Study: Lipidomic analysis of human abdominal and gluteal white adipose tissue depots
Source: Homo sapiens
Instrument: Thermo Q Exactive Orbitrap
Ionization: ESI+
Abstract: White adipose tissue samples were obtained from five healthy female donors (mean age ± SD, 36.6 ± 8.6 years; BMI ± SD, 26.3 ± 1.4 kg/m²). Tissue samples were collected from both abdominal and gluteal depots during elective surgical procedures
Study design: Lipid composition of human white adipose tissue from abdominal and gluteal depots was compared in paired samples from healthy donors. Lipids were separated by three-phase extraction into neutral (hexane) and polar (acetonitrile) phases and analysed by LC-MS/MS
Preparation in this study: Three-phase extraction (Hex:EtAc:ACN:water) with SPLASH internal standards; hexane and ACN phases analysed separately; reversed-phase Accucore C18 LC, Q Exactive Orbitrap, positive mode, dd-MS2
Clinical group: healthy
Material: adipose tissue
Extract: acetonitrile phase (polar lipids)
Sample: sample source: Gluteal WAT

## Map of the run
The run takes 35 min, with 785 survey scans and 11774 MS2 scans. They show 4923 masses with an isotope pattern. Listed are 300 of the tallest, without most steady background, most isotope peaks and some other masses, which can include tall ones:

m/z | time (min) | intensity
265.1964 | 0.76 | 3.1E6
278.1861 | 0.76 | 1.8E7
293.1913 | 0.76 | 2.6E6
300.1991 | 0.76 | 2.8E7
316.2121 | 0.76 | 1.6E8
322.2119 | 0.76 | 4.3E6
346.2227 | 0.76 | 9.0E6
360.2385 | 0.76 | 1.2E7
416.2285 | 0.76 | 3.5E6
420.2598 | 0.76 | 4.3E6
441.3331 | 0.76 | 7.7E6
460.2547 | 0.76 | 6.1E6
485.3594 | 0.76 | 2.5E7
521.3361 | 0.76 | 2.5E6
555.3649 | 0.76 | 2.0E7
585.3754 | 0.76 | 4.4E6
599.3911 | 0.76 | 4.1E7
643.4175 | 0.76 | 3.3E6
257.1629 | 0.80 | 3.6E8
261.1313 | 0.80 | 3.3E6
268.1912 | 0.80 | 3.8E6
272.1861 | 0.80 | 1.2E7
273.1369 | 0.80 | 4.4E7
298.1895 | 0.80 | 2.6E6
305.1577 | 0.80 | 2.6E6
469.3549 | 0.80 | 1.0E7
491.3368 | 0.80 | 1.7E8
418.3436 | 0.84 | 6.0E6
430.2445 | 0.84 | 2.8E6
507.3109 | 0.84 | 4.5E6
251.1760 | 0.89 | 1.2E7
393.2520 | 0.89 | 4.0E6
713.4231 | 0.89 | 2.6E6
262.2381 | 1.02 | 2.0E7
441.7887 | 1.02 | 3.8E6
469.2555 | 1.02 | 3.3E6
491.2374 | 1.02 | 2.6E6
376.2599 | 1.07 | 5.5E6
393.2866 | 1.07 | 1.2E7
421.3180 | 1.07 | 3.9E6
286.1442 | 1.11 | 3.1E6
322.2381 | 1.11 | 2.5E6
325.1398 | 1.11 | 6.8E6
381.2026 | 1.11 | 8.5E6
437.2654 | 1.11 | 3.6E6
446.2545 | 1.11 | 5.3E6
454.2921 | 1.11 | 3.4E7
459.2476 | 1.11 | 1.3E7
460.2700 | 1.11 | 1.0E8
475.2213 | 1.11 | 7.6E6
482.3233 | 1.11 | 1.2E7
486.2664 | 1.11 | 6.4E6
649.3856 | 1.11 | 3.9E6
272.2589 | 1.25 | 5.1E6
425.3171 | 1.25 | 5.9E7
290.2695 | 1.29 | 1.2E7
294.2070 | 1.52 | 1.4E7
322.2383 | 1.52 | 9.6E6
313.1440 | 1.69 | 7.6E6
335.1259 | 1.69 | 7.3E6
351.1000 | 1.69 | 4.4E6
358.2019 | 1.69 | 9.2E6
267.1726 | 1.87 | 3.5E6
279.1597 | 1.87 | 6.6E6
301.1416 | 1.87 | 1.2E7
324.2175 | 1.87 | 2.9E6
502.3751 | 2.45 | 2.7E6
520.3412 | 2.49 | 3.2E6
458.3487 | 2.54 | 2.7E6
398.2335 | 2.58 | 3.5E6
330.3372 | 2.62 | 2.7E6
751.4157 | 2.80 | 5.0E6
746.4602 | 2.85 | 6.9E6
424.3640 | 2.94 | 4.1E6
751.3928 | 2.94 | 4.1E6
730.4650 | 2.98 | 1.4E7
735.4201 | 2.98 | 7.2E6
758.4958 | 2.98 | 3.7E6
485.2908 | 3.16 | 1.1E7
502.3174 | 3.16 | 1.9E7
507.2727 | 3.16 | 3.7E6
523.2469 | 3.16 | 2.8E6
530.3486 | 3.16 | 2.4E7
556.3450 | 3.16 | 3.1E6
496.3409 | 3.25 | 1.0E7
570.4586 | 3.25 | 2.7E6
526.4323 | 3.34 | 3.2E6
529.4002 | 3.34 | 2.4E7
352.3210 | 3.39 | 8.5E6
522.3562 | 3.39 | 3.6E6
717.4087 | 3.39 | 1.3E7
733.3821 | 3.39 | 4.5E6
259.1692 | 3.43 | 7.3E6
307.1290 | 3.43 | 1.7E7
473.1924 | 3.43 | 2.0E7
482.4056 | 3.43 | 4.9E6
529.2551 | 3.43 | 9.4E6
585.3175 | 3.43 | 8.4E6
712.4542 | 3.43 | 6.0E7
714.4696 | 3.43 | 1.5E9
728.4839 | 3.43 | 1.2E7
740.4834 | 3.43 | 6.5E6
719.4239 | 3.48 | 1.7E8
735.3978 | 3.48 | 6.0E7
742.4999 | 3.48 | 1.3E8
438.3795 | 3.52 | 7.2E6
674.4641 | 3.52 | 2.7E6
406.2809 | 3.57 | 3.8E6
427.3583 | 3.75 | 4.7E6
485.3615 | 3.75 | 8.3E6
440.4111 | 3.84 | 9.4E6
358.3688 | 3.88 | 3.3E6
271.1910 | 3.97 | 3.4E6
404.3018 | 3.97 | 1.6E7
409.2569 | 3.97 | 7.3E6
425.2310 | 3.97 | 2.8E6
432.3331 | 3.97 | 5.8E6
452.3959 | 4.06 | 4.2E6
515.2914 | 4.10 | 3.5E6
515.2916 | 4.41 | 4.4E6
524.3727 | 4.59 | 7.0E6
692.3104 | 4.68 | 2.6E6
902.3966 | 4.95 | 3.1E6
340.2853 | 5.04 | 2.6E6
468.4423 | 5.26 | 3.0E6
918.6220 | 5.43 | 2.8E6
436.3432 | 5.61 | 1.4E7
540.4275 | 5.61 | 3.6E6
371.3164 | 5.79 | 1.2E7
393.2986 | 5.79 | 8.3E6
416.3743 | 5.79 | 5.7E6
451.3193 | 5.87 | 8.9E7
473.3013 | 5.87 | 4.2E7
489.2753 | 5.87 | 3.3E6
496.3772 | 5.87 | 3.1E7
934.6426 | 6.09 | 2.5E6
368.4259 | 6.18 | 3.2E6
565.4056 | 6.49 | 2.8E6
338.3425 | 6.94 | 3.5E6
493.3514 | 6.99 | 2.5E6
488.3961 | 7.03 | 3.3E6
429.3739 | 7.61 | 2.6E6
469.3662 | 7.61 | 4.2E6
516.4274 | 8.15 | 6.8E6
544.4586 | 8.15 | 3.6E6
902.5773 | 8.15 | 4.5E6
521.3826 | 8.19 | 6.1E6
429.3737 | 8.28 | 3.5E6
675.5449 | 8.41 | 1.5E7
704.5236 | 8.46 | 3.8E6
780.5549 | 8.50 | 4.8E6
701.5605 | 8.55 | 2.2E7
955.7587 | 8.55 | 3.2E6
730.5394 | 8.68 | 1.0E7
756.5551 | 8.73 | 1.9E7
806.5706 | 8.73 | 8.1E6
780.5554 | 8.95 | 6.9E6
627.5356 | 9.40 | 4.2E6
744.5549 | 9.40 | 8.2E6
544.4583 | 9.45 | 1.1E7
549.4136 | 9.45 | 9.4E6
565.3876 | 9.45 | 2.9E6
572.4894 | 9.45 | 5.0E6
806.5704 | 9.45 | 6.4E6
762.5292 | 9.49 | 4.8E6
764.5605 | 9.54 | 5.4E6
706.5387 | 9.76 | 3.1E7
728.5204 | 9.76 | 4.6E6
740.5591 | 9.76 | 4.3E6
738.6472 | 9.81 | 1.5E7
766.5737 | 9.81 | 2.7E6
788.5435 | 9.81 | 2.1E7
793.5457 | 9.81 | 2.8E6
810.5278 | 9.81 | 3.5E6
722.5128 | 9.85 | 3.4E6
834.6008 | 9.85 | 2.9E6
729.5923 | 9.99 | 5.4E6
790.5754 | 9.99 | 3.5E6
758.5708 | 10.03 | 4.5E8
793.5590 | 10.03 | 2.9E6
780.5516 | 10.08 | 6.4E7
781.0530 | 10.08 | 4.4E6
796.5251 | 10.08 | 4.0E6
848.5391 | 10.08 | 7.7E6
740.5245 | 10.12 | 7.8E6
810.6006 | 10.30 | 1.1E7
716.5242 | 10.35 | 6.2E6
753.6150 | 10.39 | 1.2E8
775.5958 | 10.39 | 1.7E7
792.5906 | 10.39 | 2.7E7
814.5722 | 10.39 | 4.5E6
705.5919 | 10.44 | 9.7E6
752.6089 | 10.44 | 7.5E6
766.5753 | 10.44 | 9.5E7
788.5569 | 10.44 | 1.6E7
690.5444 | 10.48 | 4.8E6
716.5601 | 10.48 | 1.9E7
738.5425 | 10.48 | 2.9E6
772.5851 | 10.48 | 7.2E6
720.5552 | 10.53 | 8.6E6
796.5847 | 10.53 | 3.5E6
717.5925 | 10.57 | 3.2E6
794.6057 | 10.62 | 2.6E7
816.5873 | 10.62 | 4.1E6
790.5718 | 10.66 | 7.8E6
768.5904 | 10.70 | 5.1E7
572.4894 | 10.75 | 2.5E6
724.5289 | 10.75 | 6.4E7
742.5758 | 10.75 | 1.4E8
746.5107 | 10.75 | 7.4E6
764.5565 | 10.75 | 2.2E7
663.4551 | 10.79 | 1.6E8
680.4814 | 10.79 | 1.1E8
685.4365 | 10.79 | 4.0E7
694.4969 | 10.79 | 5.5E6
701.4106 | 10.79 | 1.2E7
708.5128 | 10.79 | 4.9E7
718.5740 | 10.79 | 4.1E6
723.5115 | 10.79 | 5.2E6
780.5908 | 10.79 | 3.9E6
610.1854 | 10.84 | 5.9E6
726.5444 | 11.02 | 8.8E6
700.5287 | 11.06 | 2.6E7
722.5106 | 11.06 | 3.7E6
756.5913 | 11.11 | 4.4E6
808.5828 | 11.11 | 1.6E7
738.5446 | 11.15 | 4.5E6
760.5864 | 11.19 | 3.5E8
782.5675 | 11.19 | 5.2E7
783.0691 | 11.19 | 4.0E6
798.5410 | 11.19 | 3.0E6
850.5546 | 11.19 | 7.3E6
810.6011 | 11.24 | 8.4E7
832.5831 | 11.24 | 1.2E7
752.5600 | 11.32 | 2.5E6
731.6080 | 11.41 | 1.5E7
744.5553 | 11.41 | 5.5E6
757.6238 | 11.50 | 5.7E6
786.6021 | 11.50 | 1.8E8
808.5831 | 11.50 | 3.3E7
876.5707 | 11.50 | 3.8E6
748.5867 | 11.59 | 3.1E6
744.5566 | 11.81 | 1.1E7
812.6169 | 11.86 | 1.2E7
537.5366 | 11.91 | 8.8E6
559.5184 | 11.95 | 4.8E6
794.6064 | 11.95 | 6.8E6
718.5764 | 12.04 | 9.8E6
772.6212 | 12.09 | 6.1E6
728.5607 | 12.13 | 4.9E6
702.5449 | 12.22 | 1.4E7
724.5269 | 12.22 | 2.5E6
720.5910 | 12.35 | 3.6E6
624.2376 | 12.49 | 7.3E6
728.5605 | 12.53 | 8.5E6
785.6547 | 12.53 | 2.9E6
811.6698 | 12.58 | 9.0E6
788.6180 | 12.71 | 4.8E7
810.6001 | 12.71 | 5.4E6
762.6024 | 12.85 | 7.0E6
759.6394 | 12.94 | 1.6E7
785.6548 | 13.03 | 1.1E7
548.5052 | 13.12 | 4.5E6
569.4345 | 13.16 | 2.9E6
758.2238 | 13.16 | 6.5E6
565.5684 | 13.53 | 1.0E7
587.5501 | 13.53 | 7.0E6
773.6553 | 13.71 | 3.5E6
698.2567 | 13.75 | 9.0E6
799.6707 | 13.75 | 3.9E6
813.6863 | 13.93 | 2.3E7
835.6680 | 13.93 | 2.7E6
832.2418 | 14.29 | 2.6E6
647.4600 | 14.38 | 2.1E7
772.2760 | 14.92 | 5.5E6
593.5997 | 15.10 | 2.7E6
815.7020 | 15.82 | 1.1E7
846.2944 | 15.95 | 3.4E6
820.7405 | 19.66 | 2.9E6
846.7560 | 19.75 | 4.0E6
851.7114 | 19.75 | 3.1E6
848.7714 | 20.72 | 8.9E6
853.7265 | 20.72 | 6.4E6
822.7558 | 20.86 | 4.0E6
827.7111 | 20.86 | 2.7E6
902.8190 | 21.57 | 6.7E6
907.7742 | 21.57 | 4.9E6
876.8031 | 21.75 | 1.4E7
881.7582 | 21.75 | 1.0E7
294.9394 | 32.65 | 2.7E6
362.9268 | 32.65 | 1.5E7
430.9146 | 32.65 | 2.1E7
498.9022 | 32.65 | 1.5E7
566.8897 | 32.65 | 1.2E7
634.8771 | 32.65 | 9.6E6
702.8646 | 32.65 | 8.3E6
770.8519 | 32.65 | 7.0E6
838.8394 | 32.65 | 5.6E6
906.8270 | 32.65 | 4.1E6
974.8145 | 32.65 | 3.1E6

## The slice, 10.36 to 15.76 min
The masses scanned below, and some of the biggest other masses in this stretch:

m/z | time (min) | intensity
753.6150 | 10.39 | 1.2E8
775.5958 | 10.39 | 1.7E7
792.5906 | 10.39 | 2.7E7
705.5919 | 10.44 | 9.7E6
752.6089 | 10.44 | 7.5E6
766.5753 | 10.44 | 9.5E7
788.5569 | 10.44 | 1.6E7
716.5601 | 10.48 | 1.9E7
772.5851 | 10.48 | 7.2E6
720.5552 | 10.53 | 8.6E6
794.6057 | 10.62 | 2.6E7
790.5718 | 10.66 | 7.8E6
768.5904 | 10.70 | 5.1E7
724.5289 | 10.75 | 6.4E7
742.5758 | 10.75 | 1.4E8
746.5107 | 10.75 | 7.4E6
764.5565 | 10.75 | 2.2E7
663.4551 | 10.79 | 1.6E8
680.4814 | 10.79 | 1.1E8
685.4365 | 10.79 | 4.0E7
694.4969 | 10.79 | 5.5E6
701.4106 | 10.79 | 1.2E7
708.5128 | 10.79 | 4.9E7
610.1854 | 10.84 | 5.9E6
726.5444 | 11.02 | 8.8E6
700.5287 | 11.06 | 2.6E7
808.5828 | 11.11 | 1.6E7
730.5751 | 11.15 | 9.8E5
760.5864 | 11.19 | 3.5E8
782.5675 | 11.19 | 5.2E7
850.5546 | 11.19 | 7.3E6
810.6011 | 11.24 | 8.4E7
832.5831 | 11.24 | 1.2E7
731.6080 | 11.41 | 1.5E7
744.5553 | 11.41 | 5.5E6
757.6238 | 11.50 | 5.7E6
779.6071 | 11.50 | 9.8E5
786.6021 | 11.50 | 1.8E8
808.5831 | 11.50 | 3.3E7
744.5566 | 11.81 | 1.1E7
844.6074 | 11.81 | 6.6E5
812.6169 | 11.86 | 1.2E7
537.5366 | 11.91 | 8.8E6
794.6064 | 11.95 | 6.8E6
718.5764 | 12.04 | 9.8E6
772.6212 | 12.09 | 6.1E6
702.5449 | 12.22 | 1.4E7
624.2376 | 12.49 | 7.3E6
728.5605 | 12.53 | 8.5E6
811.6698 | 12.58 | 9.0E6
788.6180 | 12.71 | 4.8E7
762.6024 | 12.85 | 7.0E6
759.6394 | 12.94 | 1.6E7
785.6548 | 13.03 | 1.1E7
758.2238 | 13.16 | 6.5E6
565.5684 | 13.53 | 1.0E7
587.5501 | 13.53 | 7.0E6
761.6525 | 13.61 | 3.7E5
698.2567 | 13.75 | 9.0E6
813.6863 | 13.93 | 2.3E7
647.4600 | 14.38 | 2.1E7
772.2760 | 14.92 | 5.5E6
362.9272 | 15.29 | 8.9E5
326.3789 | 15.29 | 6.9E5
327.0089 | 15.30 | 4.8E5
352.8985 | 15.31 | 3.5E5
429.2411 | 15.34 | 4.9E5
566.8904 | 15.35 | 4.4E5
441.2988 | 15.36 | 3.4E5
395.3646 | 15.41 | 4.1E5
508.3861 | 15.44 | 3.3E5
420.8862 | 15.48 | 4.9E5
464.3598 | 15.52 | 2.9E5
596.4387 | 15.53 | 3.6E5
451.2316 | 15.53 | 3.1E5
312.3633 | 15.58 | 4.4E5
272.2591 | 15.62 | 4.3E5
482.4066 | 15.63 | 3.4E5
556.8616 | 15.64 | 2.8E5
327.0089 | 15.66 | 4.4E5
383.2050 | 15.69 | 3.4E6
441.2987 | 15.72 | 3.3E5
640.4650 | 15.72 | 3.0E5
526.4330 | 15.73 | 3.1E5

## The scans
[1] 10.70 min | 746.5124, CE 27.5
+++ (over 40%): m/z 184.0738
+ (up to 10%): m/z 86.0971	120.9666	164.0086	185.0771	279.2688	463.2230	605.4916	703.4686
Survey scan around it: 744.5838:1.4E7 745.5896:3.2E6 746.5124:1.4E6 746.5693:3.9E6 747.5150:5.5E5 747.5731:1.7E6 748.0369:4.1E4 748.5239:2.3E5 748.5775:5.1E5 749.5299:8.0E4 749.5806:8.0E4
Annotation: Best ion formula, uncertain: C41H74NNaO7P+. Likely class: Glycerophospholipids. The spectrum may be mixed.
Fragment ions: m/z 86.0971 C5H12N+ | m/z 164.0086 C2H8NNaO4P+ | m/z 605.4916 C39H66NaO3+ | m/z 703.4686 C39H69NaO7P+

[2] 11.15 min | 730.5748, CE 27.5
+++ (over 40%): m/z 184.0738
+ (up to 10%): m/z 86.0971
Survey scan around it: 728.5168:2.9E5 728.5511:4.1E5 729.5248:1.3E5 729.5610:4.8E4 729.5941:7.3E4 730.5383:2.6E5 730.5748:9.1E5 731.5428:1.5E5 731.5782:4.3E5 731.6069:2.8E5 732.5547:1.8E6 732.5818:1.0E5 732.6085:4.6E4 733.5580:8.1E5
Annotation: Best ion formula, uncertain: C41H81NO7P+.
Fragment ions: m/z 86.0971 C5H12N+ | m/z 184.0738 C5H15NO4P+

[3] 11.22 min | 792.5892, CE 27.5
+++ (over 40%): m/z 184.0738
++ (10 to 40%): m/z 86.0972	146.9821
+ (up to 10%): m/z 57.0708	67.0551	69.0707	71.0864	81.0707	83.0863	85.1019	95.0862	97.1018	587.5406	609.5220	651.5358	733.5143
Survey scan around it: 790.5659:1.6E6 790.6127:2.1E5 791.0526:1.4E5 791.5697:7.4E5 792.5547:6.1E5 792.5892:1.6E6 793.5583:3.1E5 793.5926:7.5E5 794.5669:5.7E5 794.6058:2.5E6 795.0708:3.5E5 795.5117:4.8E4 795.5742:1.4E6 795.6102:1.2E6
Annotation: Likely the lipid PC O-38:6 (C46H82NO7P, [M+H]+).
Fragment ions: m/z 57.0708 C4H9+ | m/z 71.0864 C5H11+ | m/z 83.0863 C6H11+ | m/z 86.0972 C5H12N+ | m/z 95.0862 C7H11+ | m/z 97.1018 C7H13+ | m/z 184.0738 C5H15NO4P+ | m/z 609.5220 C34H74O6P+

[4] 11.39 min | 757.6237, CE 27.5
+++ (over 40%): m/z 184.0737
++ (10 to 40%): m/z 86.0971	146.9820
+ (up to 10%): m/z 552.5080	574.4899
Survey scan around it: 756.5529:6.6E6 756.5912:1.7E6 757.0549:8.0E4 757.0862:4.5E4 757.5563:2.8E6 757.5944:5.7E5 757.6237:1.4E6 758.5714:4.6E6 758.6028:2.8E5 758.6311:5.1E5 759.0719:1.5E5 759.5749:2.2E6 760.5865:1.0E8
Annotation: [M+H]+ of SM 38:2;O2, C43H85N2O6P.
Fragment ions: m/z 86.0971 C5H12N+ | m/z 184.0737 C5H15NO4P+

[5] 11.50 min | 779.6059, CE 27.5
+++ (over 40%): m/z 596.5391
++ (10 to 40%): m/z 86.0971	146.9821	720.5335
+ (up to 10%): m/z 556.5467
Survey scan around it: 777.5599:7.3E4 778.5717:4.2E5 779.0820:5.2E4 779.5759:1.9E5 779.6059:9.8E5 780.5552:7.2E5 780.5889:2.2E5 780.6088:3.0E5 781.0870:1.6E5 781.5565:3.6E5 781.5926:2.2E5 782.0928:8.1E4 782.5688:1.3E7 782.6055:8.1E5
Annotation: Elutes with scan 4, and together they fit one molecule, C43H85N2O6P, as [M+H]+ there and [M+Na]+ here. So this ion is probably C43H85N2NaO6P+.
Fragment ions: m/z 86.0971 C5H12N+ | m/z 146.9821 C2H5NaO4P+ | m/z 596.5391 C38H71NNaO2+ | m/z 720.5335 C40H76NNaO6P+

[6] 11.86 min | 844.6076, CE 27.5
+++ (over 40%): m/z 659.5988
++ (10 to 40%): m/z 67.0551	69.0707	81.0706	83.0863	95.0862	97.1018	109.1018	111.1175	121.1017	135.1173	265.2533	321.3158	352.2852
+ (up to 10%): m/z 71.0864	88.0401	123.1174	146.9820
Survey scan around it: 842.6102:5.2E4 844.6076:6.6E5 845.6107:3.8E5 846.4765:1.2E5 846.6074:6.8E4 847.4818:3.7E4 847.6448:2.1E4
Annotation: Ion C46H87NO10P+, likely [M+H]+ of C46H86NO10P; structure open. Likely class: Glycerophospholipids.
Fragment ions: m/z 67.0551 C5H7+ | m/z 69.0707 C5H9+ | m/z 71.0864 C5H11+ | m/z 81.0706 C6H9+ | m/z 83.0863 C6H11+ | m/z 88.0401 C3H6NO2+ | m/z 95.0862 C7H11+ | m/z 97.1018 C7H13+ | m/z 109.1018 C8H13+ | m/z 111.1175 C8H15+ | m/z 121.1017 C9H13+ | m/z 123.1174 C9H15+ | m/z 135.1173 C10H15+ | m/z 265.2533 C18H33O+ | m/z 321.3158 C22H41O+ | m/z 352.2852 C21H38NO3+ | m/z 659.5988 C43H79O4+

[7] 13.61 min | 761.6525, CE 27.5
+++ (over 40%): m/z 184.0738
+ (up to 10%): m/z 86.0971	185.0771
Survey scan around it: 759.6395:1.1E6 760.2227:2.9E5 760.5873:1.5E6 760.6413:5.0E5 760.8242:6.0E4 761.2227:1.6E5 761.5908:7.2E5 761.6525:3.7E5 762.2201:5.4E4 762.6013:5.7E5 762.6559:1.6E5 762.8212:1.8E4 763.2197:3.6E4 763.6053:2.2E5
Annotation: Ion C43H90N2O6P+, likely [M+H]+ of C43H89N2O6P; structure open. The spectrum may be mixed.
Fragment ions: m/z 86.0971 C5H12N+ | m/z 184.0738 C5H15NO4P+

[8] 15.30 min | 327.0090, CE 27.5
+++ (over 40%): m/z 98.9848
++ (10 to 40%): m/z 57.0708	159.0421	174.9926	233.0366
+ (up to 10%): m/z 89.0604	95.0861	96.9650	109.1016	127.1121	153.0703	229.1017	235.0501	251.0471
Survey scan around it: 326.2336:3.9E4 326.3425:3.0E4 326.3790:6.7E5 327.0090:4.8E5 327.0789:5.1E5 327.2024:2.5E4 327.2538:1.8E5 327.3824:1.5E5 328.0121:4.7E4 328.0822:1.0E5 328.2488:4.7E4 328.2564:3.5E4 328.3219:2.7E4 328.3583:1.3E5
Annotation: Best ion formula, uncertain: C9H19Cl3O4P+. The spectrum may be mixed.

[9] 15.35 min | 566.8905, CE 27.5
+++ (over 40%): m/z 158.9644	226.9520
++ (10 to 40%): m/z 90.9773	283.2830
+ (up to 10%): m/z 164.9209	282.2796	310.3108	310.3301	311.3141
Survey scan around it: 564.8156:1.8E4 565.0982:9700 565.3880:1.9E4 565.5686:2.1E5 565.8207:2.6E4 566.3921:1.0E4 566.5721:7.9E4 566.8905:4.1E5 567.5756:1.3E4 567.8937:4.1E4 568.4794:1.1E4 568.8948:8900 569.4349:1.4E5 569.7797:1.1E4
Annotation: Likely salt cluster ion.

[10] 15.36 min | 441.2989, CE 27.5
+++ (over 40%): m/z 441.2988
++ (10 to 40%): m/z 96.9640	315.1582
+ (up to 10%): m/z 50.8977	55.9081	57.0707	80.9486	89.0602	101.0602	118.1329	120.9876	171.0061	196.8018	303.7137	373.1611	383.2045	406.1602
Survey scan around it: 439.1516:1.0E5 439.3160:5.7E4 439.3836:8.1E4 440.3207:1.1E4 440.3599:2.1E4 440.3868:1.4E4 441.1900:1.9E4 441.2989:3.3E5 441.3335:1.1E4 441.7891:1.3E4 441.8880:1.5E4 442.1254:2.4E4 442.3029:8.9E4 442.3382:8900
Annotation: The ion is C26H42NaO4+. Another ion of the same compound would help confirm this.

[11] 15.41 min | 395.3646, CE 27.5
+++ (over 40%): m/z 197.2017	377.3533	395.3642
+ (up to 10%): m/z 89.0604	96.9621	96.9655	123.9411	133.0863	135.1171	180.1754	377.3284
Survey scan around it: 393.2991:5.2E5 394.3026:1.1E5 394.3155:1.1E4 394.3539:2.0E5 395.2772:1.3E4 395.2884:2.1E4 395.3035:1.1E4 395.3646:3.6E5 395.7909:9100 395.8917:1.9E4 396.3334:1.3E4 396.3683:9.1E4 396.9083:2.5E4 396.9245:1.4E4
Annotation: Best ion formula, uncertain: C24H47N2O2+.
Fragment ions: m/z 180.1754 C12H22N+ | m/z 197.2017 C12H25N2+ | m/z 377.3533 C24H45N2O+ | m/z 395.3642 C24H47N2O2+ (precursor)
Ranked candidates for C24H46N2O2 [M+H]+: 1,14-diazacyclohexacosane-2,15-dione, O=C1CCCCCCCCCCCNC(=O)CCCCCCCCCCCN1: 35% | none of these: 65%

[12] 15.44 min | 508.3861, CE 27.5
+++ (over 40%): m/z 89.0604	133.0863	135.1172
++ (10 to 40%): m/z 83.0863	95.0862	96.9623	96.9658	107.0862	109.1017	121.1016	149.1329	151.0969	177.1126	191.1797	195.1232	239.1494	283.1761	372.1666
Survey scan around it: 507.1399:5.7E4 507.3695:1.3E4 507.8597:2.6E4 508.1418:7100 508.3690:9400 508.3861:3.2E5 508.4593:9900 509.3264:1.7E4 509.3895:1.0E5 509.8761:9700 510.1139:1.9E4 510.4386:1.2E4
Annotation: Ion C26H54NO8+, likely [M+NH4]+ of C26H50O8; structure open.
Fragment ions: m/z 83.0863 C6H11+ | m/z 89.0604 C4H9O2+ | m/z 95.0862 C7H11+ | m/z 107.0862 C8H11+ | m/z 109.1017 C8H13+ | m/z 121.1016 C9H13+ | m/z 133.0863 C6H13O3+ | m/z 135.1172 C10H15+ | m/z 149.1329 C11H17+ | m/z 151.0969 C6H15O4+ | m/z 177.1126 C8H17O4+ | m/z 191.1797 C14H23+ | m/z 195.1232 C8H19O5+ | m/z 239.1494 C10H23O6+ | m/z 283.1761 C12H27O7+

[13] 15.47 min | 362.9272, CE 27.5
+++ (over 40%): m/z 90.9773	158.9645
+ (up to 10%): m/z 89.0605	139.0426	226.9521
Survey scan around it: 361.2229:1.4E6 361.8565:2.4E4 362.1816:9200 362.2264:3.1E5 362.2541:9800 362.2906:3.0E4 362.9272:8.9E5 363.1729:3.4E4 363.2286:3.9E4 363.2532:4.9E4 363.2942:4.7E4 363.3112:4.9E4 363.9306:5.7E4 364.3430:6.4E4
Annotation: Likely salt cluster ion.

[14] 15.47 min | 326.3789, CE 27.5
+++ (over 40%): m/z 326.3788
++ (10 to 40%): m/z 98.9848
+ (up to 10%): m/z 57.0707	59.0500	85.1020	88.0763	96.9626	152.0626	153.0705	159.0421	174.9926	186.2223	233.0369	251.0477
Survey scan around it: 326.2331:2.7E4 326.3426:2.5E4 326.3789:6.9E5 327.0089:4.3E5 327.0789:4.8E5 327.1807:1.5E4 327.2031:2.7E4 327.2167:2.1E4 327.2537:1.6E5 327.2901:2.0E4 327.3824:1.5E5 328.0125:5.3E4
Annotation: Best ion formula, uncertain: C22H48N+.

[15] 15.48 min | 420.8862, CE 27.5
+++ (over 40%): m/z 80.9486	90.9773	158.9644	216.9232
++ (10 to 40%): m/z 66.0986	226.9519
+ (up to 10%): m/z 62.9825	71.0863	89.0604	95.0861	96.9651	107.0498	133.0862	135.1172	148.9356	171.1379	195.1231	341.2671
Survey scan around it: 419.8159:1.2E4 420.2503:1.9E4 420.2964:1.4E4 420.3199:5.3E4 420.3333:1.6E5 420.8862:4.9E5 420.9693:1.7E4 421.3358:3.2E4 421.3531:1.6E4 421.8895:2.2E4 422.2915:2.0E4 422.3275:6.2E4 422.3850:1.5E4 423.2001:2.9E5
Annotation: Likely inorganic or metal-containing ion.

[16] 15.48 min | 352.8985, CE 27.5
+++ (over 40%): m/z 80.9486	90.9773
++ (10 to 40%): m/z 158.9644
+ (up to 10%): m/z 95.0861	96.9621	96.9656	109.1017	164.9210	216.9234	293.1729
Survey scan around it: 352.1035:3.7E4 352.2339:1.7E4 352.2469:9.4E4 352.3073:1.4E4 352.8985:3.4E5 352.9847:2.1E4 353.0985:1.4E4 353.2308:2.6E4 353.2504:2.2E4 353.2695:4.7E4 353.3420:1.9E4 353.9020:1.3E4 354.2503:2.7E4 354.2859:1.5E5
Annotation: Likely inorganic or metal-containing ion.

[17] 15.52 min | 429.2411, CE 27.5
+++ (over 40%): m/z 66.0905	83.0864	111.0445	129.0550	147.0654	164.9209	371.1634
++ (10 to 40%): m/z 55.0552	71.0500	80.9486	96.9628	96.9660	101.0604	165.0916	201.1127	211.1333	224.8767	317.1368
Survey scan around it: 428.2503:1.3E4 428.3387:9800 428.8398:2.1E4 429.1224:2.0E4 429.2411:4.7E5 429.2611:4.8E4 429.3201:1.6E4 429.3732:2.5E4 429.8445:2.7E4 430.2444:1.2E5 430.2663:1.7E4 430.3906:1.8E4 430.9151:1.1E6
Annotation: Reads as magnesium adduct ion (MgC14H37N4O9+).

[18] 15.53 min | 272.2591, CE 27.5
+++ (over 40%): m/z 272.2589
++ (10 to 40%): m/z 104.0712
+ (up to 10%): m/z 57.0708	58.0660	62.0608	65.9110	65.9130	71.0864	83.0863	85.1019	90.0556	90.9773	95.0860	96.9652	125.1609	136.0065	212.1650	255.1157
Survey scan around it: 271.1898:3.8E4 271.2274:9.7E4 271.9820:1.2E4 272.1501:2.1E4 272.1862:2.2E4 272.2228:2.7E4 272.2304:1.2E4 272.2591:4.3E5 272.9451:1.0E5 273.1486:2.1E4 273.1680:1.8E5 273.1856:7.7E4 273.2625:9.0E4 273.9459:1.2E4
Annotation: Likely 2-(Dodecyldimethylammonio)acetate, CCCCCCCCCCCC[N+](C)(C)CC(=O)[O-] or a close isomer (C16H33NO2, [M+H]+).
Fragment ions: m/z 57.0708 C4H9+ | m/z 58.0660 C3H8N+ | m/z 71.0864 C5H11+ | m/z 85.1019 C6H13+ | m/z 90.0556 C3H8NO2+ | m/z 95.0860 C7H11+ | m/z 104.0712 C4H10NO2+ | m/z 272.2589 C16H34NO2+ (precursor)

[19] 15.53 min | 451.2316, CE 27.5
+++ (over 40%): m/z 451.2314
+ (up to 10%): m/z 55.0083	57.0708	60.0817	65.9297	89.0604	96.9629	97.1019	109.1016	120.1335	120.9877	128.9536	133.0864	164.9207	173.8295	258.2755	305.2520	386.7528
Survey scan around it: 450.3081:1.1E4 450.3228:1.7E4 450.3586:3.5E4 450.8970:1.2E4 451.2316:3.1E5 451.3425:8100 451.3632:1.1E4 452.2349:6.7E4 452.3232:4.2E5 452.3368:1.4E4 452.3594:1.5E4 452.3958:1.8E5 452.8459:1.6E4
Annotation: The ion is C22H36NaO8+. Another ion of the same compound would help confirm this.

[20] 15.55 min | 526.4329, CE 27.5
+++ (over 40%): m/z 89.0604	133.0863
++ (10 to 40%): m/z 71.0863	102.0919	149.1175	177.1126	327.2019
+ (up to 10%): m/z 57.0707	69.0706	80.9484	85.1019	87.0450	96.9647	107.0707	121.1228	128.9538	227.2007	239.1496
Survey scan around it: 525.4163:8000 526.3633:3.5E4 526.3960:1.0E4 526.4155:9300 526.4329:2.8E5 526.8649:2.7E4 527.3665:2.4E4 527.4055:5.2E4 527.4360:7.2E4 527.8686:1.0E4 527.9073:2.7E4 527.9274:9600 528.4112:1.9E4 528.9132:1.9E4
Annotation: Ion C27H60NO8+, likely [M+NH4]+ of C27H56O8; structure open. Likely class: Organooxygen compounds.
Fragment ions: m/z 57.0707 C4H9+ | m/z 71.0863 C5H11+ | m/z 85.1019 C6H13+ | m/z 107.0707 C4H11O3+ | m/z 149.1175 C7H17O3+ | m/z 227.2007 C14H27O2+ | m/z 327.2019 C14H31O8+
Ranked candidates for C27H56O8 [M+NH4]+: CCCCCCCCCCCCCOCCOCCOCCOCCOCCOCCOCCO: 23% | CC(C)CCCCCCCCCCOCCOCCOCCOCCOCCOCCOCCO: 7% | CCCCCCCCCCCC(C)OCCOCCOCCOCCOCCOCCOCCO (in silico): 4% | none of these: 66%

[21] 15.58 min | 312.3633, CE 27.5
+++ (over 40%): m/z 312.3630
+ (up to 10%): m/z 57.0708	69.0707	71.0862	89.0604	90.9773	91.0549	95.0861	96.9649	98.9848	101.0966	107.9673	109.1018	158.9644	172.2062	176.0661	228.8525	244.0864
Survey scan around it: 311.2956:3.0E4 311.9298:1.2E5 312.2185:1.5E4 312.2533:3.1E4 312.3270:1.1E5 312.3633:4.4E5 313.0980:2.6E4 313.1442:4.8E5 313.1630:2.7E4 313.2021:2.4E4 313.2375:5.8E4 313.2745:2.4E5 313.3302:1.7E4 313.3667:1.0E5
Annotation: By mass alone: 172.2062 C11H26N+, 109.1018 C8H13+, 101.0966 C6H13O+, 95.0861 C7H11+, 91.0549 C7H7+, 89.0604 C4H9O2+. No confident formula. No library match.

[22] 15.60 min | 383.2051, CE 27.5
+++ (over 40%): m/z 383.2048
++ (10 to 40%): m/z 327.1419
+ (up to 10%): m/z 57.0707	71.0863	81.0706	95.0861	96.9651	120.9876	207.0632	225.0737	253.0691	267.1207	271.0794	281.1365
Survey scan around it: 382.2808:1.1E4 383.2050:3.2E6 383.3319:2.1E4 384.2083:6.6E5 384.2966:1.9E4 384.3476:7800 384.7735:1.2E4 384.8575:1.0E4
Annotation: Likely Tributyl citrate, CCCCOC(=O)CC(O)(CC(=O)OCCCC)C(=O)OCCCC (C18H32O7, [M+Na]+). Likely class: Carboxylic acids and derivatives.
Fragment ions: m/z 57.0707 C4H9+ from *CCCC | m/z 95.0861 C7H11+ | m/z 207.0632 C9H12NaO4+ | m/z 225.0737 C9H14NaO5+ | m/z 253.0691 C10H14NaO6+ | m/z 267.1207 C12H20NaO5+ | m/z 271.0794 C10H16NaO7+ | m/z 281.1365 C13H22NaO5+ | m/z 327.1419 C14H24NaO7+ | m/z 383.2048 C18H32NaO7+ (precursor)
Ranked candidates for C18H32O7 [M+Na]+: Tributyl citrate, CCCCOC(=O)CC(O)(CC(=O)OCCCC)C(=O)OCCCC: 89% | tris(2-methylpropyl) 2-hydroxypropane-1,2,3-tricarboxylate, CC(C)COC(=O)CC(O)(CC(=O)OCC(C)C)C(=O)OCC(C)C: 6% | none of these: 5%

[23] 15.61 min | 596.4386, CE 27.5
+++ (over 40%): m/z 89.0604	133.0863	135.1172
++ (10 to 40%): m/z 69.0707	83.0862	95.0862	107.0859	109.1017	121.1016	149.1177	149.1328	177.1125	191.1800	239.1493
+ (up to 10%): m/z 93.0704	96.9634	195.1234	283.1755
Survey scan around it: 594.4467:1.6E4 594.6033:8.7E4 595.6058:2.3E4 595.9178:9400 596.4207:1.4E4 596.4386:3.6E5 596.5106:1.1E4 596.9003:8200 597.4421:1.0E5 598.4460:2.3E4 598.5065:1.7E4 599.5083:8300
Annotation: Best ion formula, uncertain: C30H62NO10+.
Fragment ions: m/z 69.0707 C5H9+ | m/z 83.0862 C6H11+ | m/z 89.0604 C4H9O2+ | m/z 93.0704 C7H9+ | m/z 95.0862 C7H11+ | m/z 107.0859 C8H11+ | m/z 109.1017 C8H13+ | m/z 121.1016 C9H13+ | m/z 133.0863 C6H13O3+ | m/z 135.1172 C10H15+ | m/z 149.1177 C7H17O3+ | m/z 149.1328 C11H17+ | m/z 177.1125 C8H17O4+ | m/z 191.1800 C14H23+ | m/z 195.1234 C8H19O5+ | m/z 239.1493 C10H23O6+ | m/z 283.1755 C12H27O7+

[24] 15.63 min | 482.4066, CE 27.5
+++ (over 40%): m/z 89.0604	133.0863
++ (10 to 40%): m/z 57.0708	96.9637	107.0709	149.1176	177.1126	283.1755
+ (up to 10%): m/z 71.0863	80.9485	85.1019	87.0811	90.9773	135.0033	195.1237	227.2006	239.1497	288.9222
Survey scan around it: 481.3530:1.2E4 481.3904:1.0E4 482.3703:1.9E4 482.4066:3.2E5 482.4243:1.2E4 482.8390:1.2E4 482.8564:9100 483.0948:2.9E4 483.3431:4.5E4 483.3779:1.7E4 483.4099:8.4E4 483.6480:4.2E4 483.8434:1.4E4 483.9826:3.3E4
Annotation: Ion C25H56NO7+, likely [M+NH4]+ of C25H52O7; structure open. Likely class: Organooxygen compounds.
Fragment ions: m/z 57.0708 C4H9+ | m/z 71.0863 C5H11+ | m/z 85.1019 C6H13+ | m/z 87.0811 C5H11O+ | m/z 107.0709 C4H11O3+ | m/z 149.1176 C7H17O3+ | m/z 195.1237 C8H19O5+ | m/z 227.2006 C14H27O2+ | m/z 239.1497 C10H23O6+ | m/z 283.1755 C12H27O7+
Ranked candidates for C25H52O7 [M+NH4]+: CCCCCCCCCCCCCOCCOCCOCCOCCOCCOCCO: 24% | CCCCCCCCCCCC(C)OCCOCCOCCOCCOCCOCCO (in silico): 8% | none of these: 68%

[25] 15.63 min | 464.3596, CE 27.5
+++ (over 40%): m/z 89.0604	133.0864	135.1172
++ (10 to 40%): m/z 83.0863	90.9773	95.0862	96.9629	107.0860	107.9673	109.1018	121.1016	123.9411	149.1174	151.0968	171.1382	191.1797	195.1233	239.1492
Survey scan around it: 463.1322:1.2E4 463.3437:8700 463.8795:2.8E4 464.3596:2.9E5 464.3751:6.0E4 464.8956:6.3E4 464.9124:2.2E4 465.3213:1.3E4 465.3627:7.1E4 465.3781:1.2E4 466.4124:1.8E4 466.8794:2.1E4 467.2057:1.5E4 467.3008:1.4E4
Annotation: Best ion formula, uncertain: C24H50NO7+. The call may need more than this one scan.
Fragment ions: m/z 83.0863 C6H11+ | m/z 95.0862 C7H11+ | m/z 107.0860 C8H11+ | m/z 109.1018 C8H13+ | m/z 121.1016 C9H13+ | m/z 135.1172 C10H15+ | m/z 149.1174 C7H17O3+ | m/z 151.0968 C6H15O4+ | m/z 171.1382 C10H19O2+ | m/z 191.1797 C14H23+ | m/z 195.1233 C8H19O5+ | m/z 239.1492 C10H23O6+
Ranked candidates for C24H46O7 [M+NH4]+: Tetraethylene glycol di(2-ethylhexanoate), CCCCC(CC)C(=O)OCCOCCOCCOCCOC(=O)C(CC)CCCC: 48% | 2-[2-[2-(2-octanoyloxyethoxy)ethoxy]ethoxy]ethyl octanoate, CCCCCCCC(=O)OCCOCCOCCOCCOC(=O)CCCCCCC: 3% | none of these: 49%

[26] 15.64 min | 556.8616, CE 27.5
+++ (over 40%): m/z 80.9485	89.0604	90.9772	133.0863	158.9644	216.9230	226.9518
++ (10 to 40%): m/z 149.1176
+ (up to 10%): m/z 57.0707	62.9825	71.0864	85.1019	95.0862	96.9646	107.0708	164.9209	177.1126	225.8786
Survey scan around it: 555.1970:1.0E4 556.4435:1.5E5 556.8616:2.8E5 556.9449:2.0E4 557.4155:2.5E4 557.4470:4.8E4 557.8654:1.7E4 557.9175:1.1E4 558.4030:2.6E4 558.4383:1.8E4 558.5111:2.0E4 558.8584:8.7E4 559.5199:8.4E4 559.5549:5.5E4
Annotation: Likely inorganic or metal-containing ion.

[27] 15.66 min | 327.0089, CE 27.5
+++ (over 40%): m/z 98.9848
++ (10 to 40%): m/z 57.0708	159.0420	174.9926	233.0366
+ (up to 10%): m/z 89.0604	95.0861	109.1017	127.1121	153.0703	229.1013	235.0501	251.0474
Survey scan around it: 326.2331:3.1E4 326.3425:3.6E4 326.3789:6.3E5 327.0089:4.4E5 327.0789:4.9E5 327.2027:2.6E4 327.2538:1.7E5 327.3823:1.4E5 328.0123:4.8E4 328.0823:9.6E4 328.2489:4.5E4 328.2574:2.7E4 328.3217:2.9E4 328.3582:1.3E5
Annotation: Best ion formula, uncertain: C9H19Cl3O4P+. The spectrum may be mixed.

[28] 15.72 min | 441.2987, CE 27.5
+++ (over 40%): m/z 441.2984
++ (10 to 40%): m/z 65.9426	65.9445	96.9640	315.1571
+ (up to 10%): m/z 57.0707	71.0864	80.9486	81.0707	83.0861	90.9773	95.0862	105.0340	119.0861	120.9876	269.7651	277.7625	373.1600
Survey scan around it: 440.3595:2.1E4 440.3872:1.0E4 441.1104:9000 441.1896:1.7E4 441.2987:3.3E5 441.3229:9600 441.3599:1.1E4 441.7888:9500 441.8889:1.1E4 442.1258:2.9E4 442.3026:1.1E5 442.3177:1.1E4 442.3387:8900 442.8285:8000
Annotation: Best ion formula, uncertain: C26H42NaO4+. Another ion of the same compound would help confirm this.

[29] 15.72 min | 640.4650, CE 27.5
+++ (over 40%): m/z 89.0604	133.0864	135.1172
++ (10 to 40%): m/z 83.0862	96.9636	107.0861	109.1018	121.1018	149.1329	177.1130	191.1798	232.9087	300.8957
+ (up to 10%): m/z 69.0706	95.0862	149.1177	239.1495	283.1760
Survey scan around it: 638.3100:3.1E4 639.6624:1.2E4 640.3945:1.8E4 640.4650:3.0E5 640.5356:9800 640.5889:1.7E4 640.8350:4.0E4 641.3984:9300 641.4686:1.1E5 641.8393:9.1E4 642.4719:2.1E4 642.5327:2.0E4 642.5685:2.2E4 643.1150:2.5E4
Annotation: Best ion formula, uncertain: C32H66NO11+. The call may need more than this one scan.
Fragment ions: m/z 69.0706 C5H9+ | m/z 83.0862 C6H11+ | m/z 89.0604 C4H9O2+ | m/z 95.0862 C7H11+ | m/z 107.0861 C8H11+ | m/z 109.1018 C8H13+ | m/z 121.1018 C9H13+ | m/z 133.0864 C6H13O3+ | m/z 135.1172 C10H15+ | m/z 149.1177 C7H17O3+ | m/z 149.1329 C11H17+ | m/z 177.1130 C8H17O4+ | m/z 191.1798 C14H23+ | m/z 239.1495 C10H23O6+ | m/z 283.1760 C12H27O7+

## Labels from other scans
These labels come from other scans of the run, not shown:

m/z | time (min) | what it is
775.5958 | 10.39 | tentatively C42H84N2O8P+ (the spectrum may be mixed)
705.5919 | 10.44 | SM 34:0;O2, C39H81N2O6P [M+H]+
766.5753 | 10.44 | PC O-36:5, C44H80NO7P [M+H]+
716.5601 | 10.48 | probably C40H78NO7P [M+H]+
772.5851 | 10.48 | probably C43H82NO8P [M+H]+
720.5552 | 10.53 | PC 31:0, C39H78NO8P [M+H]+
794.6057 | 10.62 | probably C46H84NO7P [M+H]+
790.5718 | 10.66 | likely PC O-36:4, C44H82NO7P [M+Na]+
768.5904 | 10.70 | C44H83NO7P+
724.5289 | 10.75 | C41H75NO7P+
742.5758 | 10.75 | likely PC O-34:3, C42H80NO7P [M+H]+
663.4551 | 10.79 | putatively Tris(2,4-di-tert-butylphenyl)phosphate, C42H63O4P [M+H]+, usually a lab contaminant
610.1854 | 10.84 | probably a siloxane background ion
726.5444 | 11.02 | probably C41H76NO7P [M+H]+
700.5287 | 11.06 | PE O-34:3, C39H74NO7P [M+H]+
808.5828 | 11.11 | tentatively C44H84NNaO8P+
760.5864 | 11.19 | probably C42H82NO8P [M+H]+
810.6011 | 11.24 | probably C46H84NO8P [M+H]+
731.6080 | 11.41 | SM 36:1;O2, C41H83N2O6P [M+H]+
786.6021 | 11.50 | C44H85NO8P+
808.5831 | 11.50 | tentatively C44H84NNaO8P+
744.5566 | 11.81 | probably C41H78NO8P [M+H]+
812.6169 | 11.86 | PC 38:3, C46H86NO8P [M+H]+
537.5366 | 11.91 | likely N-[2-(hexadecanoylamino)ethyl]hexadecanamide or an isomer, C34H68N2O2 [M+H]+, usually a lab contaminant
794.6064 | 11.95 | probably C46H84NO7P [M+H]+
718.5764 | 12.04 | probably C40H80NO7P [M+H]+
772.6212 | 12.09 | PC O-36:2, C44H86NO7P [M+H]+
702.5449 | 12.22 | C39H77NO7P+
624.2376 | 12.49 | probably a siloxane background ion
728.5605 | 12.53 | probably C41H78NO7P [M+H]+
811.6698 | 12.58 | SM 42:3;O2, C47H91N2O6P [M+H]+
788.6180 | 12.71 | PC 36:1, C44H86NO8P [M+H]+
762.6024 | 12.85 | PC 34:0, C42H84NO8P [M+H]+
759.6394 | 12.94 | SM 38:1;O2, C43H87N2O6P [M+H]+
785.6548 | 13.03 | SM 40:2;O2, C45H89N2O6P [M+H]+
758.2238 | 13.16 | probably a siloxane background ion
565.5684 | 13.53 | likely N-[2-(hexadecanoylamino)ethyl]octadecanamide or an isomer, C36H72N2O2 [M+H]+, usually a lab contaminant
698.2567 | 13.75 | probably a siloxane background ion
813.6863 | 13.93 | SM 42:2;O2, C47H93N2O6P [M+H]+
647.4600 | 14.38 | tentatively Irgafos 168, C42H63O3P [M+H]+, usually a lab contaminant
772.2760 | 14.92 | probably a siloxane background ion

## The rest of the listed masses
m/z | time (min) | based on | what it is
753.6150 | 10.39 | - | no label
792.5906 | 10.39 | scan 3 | likely PC O-38:6, C46H82NO7P [M+H]+
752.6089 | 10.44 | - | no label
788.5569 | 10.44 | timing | probably [M+Na]+ of the molecule that gives 766.5753 (PC O-36:5)
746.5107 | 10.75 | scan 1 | tentatively C41H74NNaO7P+ (the spectrum may be mixed)
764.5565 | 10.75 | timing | probably [M+Na]+ of the molecule that gives 742.5758 (likely PC O-34:3)
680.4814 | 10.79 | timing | probably [M+NH4]+ of the molecule that gives 663.4551 (putatively Tris(2,4-di-tert-butylphenyl)phosphate), usually a lab contaminant
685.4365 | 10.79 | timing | probably [M+Na]+ of the molecule that gives 663.4551 (putatively Tris(2,4-di-tert-butylphenyl)phosphate), usually a lab contaminant
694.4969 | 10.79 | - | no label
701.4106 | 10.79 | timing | probably [M+K]+ of the molecule that gives 663.4551 (putatively Tris(2,4-di-tert-butylphenyl)phosphate), usually a lab contaminant
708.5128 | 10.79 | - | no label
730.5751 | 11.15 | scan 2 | tentatively C41H81NO7P+
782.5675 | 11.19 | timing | probably [M+Na]+ of the molecule that gives 760.5864 (C42H82NO8P)
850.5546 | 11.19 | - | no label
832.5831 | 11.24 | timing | probably [M+Na]+ of the molecule that gives 810.6011 (C46H84NO8P)
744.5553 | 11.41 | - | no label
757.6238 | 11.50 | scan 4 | SM 38:2;O2, C43H85N2O6P [M+H]+
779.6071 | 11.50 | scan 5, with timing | probably [M+Na]+ of the molecule that gives 757.6238 (SM 38:2;O2)
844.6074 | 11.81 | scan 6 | probably C46H86NO10P [M+H]+
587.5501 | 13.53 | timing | probably [M+Na]+ of the molecule that gives 565.5684 (likely N-[2-(hexadecanoylamino)ethyl]octadecanamide or an isomer), usually a lab contaminant
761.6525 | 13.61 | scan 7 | probably C43H89N2O6P [M+H]+ (the spectrum may be mixed)
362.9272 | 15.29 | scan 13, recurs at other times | probably a salt cluster ion (perhaps background, or a peak's tail)
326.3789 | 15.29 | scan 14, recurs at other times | tentatively C22H48N+ (perhaps background, or a peak's tail)
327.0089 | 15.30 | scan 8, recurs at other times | tentatively C9H19Cl3O4P+ (the spectrum may be mixed) (perhaps background, or a peak's tail)
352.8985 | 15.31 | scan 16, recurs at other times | probably an inorganic or metal-containing ion (perhaps background, or a peak's tail)
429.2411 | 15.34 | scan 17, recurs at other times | probably a magnesium adduct ion (perhaps background, or a peak's tail)
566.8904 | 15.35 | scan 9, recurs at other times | probably a salt cluster ion (perhaps background, or a peak's tail)
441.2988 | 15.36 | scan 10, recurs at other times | probably C26H42NaO4+ (perhaps background, or a peak's tail)
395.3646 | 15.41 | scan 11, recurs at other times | tentatively C24H47N2O2+ (perhaps background, or a peak's tail)
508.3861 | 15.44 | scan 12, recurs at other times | probably C26H50O8 [M+NH4]+ (perhaps background, or a peak's tail)
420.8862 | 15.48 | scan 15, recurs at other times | probably an inorganic or metal-containing ion (perhaps background, or a peak's tail)
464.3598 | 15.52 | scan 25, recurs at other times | tentatively C24H50NO7+ (perhaps background, or a peak's tail)
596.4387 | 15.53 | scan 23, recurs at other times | tentatively C30H62NO10+ (perhaps background, or a peak's tail)
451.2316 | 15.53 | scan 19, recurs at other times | probably C22H36NaO8+ (perhaps background, or a peak's tail)
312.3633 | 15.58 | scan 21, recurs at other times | no label (perhaps background, or a peak's tail)
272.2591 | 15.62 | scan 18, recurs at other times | likely 2-(Dodecyldimethylammonio)acetate or an isomer, C16H33NO2 [M+H]+, usually a lab contaminant (perhaps background, or a peak's tail)
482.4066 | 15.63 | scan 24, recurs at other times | probably C25H52O7 [M+NH4]+ (perhaps background, or a peak's tail)
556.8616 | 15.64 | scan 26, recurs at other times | probably an inorganic or metal-containing ion (perhaps background, or a peak's tail)
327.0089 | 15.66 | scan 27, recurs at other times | tentatively C9H19Cl3O4P+ (the spectrum may be mixed) (perhaps background, or a peak's tail)
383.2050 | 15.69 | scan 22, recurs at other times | likely Tributyl citrate, C18H32O7 [M+Na]+, usually a lab contaminant (perhaps background, or a peak's tail)
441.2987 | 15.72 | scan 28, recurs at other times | tentatively C26H42NaO4+ (perhaps background, or a peak's tail)
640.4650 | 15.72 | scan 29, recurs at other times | tentatively C32H66NO11+ (perhaps background, or a peak's tail)
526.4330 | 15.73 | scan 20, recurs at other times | probably C27H56O8 [M+NH4]+ (perhaps background, or a peak's tail)

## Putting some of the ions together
- At 10.44 min, 2 masses probably come from one molecule, PC O-36:5 (C44H80NO7P): 766.5753 [M+H]+ and 788.5569 [M+Na]+.
- At 10.75 min, 2 masses probably come from one molecule, likely PC O-34:3 (C42H80NO7P): 742.5758 [M+H]+ and 764.5565 [M+Na]+.
- At 10.79 min, 4 masses probably come from one molecule, putatively Tris(2,4-di-tert-butylphenyl)phosphate (C42H63O4P), usually a lab contaminant: 663.4551 [M+H]+, 685.4365 [M+Na]+, 680.4814 [M+NH4]+ and 701.4106 [M+K]+.
- At 11.19 min, 2 masses probably come from one molecule, C42H82NO8P: 760.5864 [M+H]+ and 782.5675 [M+Na]+.
- At 11.24 min, 2 masses probably come from one molecule, C46H84NO8P: 810.6011 [M+H]+ and 832.5831 [M+Na]+.
- At 11.50 min, 2 masses probably come from one molecule, SM 38:2;O2 (C43H85N2O6P): 757.6238 [M+H]+ and 779.6071 [M+Na]+.
- At 13.53 min, 2 masses probably come from one molecule, likely N-[2-(hexadecanoylamino)ethyl]octadecanamide or an isomer (C36H72N2O2), usually a lab contaminant: 565.5684 [M+H]+ and 587.5501 [M+Na]+.